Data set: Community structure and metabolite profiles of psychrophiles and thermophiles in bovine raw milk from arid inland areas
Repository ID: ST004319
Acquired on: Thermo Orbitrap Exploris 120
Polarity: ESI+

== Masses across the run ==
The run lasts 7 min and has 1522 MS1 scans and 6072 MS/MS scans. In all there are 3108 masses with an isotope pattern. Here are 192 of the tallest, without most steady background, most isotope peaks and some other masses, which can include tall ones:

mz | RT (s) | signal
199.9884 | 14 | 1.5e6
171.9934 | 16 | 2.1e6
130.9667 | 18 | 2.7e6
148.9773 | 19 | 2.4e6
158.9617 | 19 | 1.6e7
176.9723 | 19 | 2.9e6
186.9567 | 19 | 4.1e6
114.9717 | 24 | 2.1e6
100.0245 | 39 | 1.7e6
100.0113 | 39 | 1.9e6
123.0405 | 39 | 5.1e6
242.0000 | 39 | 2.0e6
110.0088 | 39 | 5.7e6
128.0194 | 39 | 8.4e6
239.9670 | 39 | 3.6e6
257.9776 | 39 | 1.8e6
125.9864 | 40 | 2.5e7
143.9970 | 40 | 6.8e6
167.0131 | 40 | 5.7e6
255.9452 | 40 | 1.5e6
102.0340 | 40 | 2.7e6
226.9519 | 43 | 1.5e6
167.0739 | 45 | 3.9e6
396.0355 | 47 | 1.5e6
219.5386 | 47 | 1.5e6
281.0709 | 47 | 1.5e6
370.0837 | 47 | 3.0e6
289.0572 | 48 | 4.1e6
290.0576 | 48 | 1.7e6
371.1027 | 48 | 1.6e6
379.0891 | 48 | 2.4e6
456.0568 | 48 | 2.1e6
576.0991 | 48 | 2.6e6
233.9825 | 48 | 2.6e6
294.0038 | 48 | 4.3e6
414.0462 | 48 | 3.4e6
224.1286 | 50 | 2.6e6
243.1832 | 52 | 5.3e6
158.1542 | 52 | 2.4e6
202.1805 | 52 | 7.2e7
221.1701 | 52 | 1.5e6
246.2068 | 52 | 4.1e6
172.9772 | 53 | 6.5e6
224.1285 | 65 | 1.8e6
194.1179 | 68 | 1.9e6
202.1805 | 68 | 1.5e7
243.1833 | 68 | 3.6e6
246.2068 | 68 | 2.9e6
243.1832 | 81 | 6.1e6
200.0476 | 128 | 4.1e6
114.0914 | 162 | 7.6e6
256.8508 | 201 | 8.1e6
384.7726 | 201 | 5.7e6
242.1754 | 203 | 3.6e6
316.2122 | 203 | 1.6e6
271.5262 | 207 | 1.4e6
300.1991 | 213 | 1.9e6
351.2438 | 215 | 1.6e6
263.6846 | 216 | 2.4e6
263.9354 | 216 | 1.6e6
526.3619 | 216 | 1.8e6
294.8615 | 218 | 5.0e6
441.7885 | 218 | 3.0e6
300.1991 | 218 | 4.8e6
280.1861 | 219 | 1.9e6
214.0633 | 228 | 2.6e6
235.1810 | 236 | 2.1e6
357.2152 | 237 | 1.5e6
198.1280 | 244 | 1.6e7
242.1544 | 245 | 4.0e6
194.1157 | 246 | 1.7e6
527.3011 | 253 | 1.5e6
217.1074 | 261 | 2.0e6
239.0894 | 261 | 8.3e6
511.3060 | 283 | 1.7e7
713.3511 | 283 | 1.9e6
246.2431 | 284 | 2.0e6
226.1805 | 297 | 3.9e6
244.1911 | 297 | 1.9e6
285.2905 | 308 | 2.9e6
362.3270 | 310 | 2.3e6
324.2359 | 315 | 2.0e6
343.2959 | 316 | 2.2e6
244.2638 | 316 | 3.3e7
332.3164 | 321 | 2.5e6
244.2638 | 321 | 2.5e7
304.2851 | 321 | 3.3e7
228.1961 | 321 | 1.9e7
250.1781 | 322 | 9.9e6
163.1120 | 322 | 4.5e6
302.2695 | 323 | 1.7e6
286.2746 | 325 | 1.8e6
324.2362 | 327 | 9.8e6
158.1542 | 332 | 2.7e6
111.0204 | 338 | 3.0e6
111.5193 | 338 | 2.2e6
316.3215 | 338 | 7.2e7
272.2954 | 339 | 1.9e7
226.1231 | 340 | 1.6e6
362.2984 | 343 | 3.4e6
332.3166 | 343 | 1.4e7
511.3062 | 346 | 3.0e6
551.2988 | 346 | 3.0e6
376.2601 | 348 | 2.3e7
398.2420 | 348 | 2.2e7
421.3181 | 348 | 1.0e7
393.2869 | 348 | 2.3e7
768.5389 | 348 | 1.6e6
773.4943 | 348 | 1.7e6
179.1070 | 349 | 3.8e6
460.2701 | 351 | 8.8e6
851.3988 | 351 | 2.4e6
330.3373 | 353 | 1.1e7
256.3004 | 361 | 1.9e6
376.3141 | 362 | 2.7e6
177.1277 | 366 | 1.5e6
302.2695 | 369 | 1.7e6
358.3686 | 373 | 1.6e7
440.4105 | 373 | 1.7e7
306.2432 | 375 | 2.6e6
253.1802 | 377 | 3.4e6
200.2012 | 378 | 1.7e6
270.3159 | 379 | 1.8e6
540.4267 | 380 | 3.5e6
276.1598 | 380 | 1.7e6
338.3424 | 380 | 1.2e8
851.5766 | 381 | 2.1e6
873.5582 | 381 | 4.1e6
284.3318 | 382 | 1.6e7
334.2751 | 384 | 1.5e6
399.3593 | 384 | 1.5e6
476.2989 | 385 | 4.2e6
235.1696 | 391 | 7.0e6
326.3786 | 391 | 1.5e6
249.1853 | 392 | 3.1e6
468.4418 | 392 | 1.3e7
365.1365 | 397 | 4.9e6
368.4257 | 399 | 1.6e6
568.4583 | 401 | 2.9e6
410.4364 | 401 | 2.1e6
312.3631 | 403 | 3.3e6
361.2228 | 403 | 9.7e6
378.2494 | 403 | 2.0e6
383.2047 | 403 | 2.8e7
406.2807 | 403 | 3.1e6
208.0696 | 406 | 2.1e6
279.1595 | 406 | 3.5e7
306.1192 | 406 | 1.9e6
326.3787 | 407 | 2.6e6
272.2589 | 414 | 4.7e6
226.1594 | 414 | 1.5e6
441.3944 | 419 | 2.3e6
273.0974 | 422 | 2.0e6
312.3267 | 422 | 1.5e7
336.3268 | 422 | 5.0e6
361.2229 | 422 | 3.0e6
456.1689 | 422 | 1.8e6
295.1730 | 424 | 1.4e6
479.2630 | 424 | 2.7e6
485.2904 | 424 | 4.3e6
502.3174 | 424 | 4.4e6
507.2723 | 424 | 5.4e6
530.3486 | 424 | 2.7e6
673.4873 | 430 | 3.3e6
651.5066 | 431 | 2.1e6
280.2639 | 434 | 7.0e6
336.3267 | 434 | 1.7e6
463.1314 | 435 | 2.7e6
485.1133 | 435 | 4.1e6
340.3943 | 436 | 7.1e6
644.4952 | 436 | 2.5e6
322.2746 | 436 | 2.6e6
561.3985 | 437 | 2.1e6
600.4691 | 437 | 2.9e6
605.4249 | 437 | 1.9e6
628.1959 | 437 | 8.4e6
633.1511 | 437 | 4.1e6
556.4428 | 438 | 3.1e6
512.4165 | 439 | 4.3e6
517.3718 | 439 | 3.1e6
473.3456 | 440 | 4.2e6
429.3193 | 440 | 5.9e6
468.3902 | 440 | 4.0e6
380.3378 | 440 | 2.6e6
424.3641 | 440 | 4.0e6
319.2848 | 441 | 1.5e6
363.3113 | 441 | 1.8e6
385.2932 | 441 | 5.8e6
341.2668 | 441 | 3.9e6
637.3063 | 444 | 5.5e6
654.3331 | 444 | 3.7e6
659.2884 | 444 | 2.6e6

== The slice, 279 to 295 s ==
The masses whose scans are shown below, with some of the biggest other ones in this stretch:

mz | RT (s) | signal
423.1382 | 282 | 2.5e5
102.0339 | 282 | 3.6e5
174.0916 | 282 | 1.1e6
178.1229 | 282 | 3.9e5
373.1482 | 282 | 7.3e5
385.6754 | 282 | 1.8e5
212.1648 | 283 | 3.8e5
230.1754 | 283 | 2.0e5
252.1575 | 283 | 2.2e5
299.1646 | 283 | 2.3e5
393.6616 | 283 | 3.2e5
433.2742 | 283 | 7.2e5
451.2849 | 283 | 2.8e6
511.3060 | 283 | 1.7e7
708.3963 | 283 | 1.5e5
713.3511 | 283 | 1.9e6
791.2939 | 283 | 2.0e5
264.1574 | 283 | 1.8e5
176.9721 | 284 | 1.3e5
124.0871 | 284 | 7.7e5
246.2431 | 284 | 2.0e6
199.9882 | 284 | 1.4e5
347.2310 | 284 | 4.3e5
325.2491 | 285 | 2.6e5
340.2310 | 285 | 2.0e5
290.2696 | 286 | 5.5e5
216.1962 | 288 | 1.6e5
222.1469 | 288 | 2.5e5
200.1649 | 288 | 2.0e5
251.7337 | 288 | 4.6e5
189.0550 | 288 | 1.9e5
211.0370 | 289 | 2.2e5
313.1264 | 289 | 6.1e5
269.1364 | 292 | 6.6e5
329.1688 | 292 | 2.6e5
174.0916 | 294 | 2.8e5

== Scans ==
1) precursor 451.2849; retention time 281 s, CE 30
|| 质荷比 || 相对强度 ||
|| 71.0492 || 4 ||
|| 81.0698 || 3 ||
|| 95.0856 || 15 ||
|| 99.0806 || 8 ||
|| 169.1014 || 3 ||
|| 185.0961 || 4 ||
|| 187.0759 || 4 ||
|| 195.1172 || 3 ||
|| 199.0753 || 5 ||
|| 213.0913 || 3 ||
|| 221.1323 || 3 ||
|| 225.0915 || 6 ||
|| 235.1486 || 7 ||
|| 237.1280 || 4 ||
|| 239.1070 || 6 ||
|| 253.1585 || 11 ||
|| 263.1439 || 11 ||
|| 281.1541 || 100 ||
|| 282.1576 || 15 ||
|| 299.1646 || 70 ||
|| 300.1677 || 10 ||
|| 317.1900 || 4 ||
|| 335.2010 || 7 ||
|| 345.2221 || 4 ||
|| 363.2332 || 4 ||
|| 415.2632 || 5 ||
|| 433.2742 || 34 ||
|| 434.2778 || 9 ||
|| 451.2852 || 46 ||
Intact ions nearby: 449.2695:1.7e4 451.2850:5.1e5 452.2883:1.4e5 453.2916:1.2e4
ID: Ion formula probably C29H39O4+.
Peaks:
451.2852 precursor
433.2742 C29H37O3+ (H2O lost)
415.2632 C29H35O2+ (2 H2O lost)
363.2332 C25H31O2+ (C4H8O2 lost)
345.2221 C25H29O+
335.2010 C23H27O2+
317.1900 C23H25O+
299.1646 C19H23O3+
281.1541 C19H21O2+
263.1439 C19H19O+
253.1585 C18H21O+
239.1070 C16H15O2+
237.1280 C17H17O+
235.1486 C18H19+
225.0915 C15H13O2+
199.0753 C13H11O2+
185.0961 C13H13O+
99.0806 C6H11O+
95.0856 C7H11+

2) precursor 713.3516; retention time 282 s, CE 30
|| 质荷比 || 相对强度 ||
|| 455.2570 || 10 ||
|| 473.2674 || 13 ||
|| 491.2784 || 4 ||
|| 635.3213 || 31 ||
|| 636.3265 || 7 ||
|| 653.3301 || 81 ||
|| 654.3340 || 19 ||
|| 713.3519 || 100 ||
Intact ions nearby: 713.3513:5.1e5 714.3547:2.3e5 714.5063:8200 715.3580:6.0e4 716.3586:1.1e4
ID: Ion C37H54NaO12+, likely [M+Na]+ of C37H54O12; structure open.
Peaks:
713.3519 precursor
653.3301 C35H50NaO10+ (C2H4O2 lost)
491.2784 C29H40NaO5+
473.2674 C29H38NaO4+
455.2570 C29H36NaO3+

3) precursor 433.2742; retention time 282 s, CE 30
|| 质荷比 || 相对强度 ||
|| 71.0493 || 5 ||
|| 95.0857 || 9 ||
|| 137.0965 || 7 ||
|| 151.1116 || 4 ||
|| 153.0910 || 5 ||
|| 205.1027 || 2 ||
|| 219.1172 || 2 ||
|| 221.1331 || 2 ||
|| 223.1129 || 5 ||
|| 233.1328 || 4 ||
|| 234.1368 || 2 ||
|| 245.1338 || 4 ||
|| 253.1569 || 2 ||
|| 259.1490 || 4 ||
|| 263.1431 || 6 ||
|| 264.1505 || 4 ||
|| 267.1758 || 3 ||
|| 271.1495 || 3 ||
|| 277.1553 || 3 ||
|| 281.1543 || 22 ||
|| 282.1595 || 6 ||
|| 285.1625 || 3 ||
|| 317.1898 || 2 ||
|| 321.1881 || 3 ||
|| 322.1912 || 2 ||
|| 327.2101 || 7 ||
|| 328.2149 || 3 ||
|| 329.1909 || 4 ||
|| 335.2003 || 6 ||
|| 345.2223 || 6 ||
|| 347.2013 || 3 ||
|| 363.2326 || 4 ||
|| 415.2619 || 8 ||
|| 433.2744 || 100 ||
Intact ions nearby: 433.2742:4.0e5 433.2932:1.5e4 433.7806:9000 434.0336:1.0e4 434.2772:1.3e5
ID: Appears at about the same time as scan 1, which has this ion among its fragments, so it may be a piece broken off in the ion source. Without that clue: Ion formula probably C29H37O3+.
Peaks:
433.2744 precursor
363.2326 C25H31O2+ (C4H6O lost)
347.2013 C24H27O2+ (C5H10O lost)
345.2223 C25H29O+ (C4H8O2 lost)
335.2003 C23H27O2+ (C6H10O lost)
329.1909 C24H25O+
317.1898 C23H25O+
281.1543 C19H21O2+
271.1495 C21H19+
267.1758 C19H23O+
264.1505 C19H20O+•
263.1431 C19H19O+
259.1490 C20H19+
245.1338 C19H17+
233.1328 C18H17+
223.1129 C16H15O+
221.1331 C17H17+
219.1172 C17H15+
153.0910 C9H13O2+
151.1116 C10H15O+
137.0965 C9H13O+
95.0857 C7H11+
71.0493 C4H7O+

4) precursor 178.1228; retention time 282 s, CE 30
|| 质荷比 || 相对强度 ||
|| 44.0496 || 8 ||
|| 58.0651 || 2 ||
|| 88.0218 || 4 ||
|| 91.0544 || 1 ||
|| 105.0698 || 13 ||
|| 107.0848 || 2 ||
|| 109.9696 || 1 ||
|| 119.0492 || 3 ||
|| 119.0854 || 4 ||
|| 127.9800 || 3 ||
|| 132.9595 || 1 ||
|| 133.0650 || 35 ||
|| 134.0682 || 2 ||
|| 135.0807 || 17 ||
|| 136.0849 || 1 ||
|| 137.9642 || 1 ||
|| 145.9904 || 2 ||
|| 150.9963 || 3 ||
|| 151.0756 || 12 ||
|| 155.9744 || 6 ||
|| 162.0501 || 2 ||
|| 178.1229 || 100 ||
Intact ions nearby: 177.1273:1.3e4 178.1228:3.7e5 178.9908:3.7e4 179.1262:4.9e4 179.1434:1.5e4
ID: Ion formula C11H16NO+; adduct and structure open.
Peaks:
178.1229 precursor
135.0807 C9H11O+ (C2H5N lost)
133.0650 C9H9O+ (C2H7N lost)
119.0854 C9H11+ (C2H5NO lost)
119.0492 C8H7O+ (C3H9N lost)
107.0848 C8H11+ (C3H5NO lost)
105.0698 C8H9+ (C3H7NO lost)
58.0651 C3H8N+
44.0496 C2H6N+

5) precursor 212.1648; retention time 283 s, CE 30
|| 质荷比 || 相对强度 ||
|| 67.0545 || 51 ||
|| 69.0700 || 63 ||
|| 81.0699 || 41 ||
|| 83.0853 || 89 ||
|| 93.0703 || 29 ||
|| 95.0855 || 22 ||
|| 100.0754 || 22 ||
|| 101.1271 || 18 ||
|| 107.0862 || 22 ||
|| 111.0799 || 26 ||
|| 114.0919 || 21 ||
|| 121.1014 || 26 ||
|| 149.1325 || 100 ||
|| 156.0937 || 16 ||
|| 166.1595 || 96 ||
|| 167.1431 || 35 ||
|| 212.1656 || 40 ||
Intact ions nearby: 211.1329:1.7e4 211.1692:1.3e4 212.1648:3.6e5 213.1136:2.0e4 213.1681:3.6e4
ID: Ion formula C12H22NO2+; adduct and structure open.
Peaks:
212.1656 precursor
167.1431 C11H19O+ (CH3NO lost)
166.1595 C11H20N+ (CH2O2 lost)
149.1325 C11H17+ (CH5NO2 lost)
121.1014 C9H13+ (C3H9NO2 lost)
114.0919 C6H12NO+ (C6H10O lost)
111.0799 C7H11O+
107.0862 C8H11+
100.0754 C5H10NO+
95.0855 C7H11+
93.0703 C7H9+
83.0853 C6H11+
81.0699 C6H9+
69.0700 C5H9+
67.0545 C5H7+

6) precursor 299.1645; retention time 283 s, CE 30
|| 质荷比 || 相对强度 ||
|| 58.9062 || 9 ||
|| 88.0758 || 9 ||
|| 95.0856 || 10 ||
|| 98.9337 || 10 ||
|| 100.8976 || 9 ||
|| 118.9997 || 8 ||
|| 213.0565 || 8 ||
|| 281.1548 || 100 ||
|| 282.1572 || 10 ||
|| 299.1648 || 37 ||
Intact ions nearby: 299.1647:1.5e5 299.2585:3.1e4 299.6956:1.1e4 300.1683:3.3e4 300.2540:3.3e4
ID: Comes out with scan 1, which has this ion among its fragments, so it may be a piece formed before the scan. From this scan alone: Ion formula probably C19H23O3+.
Ranked candidates for C19H22O3 [M+H]+:
CC12C=CC(=O)C=C1C(=O)CC1C2CCC2(C)C(=O)CCC12, p=20%
Deoxyneocryptotanshinone, CC(C)C1=C(O)c2ccc3c(c2C(=O)C1=O)CCCC3(C)C, p=4%
other, p=76%
Peaks:
299.1648 precursor
281.1548 C19H21O2+ (H2O lost)
95.0856 C7H11+

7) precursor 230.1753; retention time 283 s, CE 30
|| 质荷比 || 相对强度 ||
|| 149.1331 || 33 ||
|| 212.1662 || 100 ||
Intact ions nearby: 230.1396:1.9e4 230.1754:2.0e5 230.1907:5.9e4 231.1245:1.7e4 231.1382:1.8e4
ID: Ion formula probably C12H24NO3+.

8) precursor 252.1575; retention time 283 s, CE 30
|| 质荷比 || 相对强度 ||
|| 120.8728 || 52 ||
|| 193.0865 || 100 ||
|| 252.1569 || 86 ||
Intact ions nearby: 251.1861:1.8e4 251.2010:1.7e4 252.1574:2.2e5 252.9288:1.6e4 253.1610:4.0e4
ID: Ion formula probably C12H23NNaO3+. Another ion of the same compound would help confirm this. Much of the strong signal is not assigned to this ion.

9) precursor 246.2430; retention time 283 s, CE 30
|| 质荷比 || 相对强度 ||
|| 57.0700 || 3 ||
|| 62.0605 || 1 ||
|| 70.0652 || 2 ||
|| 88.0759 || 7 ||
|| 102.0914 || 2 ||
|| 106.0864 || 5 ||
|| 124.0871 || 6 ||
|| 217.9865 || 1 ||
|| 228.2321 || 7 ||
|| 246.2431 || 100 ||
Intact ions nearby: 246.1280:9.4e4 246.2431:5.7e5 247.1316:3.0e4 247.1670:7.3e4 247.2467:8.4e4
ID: Ion formula C14H32NO2+; adduct and structure open. Class: Fatty Acyls.
Peaks:
246.2431 precursor
228.2321 C14H30NO+ (H2O lost)
57.0700 C4H9+

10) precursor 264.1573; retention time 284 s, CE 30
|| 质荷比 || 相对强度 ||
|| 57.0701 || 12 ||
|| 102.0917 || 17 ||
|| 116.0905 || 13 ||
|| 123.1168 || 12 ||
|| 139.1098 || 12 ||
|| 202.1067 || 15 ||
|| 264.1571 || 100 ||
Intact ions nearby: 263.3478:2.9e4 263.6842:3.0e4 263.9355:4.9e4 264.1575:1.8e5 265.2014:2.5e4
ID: Ion formula probably C13H23NNaO3+. Another ion of the same compound would help confirm this.
Peaks:
264.1571 precursor
139.1098 C7H16NaO+
123.1168 C9H15+
102.0917 C5H12NO+
57.0701 C4H9+

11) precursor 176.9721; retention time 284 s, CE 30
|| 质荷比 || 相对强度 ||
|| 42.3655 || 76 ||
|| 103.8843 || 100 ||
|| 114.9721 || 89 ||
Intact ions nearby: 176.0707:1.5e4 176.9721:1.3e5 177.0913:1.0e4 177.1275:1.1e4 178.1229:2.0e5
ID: Reads as inorganic or metal-containing ion. A better scan would help confirm this.

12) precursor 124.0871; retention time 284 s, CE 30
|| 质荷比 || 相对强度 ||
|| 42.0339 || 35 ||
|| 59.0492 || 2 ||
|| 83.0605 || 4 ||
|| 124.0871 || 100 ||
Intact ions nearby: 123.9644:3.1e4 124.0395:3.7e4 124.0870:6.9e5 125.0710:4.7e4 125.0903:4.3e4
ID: Ion C6H10N3+, likely [M+H]+ of C6H9N3; structure open.
Ranked candidates for C6H9N3 [M+H]+:
2,4,6-trimethyl-1,3,5-triazine, Cc1nc(C)nc(C)n1, p=43%
3,3'-Iminobispropanenitrile, N#CCCNCCC#N, p=10%
2,5-dimethylpyrimidin-4-amine, Cc1ncc(C)c(N)n1, p=3%
other, p=44%
Peaks:
124.0871 precursor
83.0605 C4H7N2+ (C2H3N lost)
42.0339 C2H4N+ (C4H6N2 lost)

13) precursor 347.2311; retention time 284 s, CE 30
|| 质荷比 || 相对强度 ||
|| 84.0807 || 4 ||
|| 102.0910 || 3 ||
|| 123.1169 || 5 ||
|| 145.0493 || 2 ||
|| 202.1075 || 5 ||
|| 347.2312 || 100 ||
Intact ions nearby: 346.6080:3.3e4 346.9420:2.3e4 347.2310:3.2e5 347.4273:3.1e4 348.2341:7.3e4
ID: Ion formula probably C18H32N2NaO3+. Another ion of the same compound would help confirm this.
Peaks:
347.2312 precursor
202.1075 C10H15N2NaO+•
145.0493 C7H8NNaO+•
123.1169 C9H15+
102.0910 C5H12NO+
84.0807 C5H10N+

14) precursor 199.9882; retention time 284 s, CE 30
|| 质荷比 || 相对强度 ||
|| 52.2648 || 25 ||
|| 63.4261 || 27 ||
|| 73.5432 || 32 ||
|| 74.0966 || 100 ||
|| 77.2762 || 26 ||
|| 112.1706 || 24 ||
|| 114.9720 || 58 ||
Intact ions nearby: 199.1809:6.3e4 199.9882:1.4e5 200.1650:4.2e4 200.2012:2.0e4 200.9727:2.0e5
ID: Reads as inorganic or metal-containing ion. A better scan would help confirm this.

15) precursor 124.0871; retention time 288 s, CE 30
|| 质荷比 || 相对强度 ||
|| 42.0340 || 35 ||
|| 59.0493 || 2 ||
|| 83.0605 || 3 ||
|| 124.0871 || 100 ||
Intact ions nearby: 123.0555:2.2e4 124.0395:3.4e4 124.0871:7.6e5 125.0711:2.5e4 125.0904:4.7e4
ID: Ion formula C6H10N3+; adduct and structure open.
Peaks:
124.0871 precursor
83.0605 C4H7N2+ (C2H3N lost)
42.0340 C2H4N+ (C4H6N2 lost)

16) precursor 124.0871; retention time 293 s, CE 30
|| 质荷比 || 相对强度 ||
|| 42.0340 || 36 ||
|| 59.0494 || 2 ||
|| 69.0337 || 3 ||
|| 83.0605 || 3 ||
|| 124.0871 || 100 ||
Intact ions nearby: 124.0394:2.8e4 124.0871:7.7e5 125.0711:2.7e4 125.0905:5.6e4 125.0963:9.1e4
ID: Ion C6H10N3+, likely [M+H]+ of C6H9N3; structure open.
Ranked candidates for C6H9N3 [M+H]+:
2,4,6-trimethyl-1,3,5-triazine, Cc1nc(C)nc(C)n1, p=26%
3,3'-Iminobispropanenitrile, N#CCCNCCC#N, p=10%
2,5-dimethylpyrimidin-4-amine, Cc1ncc(C)c(N)n1, p=3%
other, p=61%
Peaks:
124.0871 precursor
83.0605 C4H7N2+ (C2H3N lost)
42.0340 C2H4N+ (C4H6N2 lost)

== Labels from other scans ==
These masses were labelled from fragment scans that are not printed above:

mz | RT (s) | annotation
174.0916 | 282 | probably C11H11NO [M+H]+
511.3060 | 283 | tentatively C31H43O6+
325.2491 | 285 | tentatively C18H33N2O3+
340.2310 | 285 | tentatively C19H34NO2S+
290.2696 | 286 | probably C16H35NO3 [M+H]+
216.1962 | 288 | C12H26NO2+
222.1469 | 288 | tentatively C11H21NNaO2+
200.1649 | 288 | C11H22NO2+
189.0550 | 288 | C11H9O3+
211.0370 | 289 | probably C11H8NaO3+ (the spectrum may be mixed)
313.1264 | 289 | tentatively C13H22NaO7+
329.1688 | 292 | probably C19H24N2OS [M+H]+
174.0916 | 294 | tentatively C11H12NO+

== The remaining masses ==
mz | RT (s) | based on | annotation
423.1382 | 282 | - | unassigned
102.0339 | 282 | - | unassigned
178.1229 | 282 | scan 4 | C11H16NO+
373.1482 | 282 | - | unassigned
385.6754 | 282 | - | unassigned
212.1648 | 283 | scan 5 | C12H22NO2+
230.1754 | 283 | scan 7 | tentatively C12H24NO3+
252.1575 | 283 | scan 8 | tentatively C12H23NNaO3+ (the spectrum may be mixed)
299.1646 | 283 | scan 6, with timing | C19H23O3+, probably an in-source fragment of the molecule that gives 451.2849 (tentatively C29H39O4+)
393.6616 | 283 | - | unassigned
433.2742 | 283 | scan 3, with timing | C29H37O3+, probably an in-source fragment of the molecule that gives 451.2849 (tentatively C29H39O4+)
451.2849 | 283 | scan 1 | tentatively C29H39O4+
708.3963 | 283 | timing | probably [M+NH4]+ of the molecule that gives 713.3511 (C37H54O12)
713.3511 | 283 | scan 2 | probably C37H54O12 [M+Na]+
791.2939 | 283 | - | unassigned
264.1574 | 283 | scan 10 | tentatively C13H23NNaO3+
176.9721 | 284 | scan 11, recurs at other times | probably an inorganic or metal-containing ion (perhaps background, or a peak's tail)
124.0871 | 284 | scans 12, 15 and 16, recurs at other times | probably C6H9N3 [M+H]+ (perhaps background, or a peak's tail)
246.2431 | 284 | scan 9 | C14H32NO2+
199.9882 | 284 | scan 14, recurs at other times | probably an inorganic or metal-containing ion (perhaps background, or a peak's tail)
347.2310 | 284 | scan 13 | tentatively C18H32N2NaO3+
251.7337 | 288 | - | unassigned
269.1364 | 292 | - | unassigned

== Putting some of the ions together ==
- At 283 s, 2 masses probably come from one molecule, C37H54O12: 713.3511 [M+Na]+ and 708.3963 [M+NH4]+.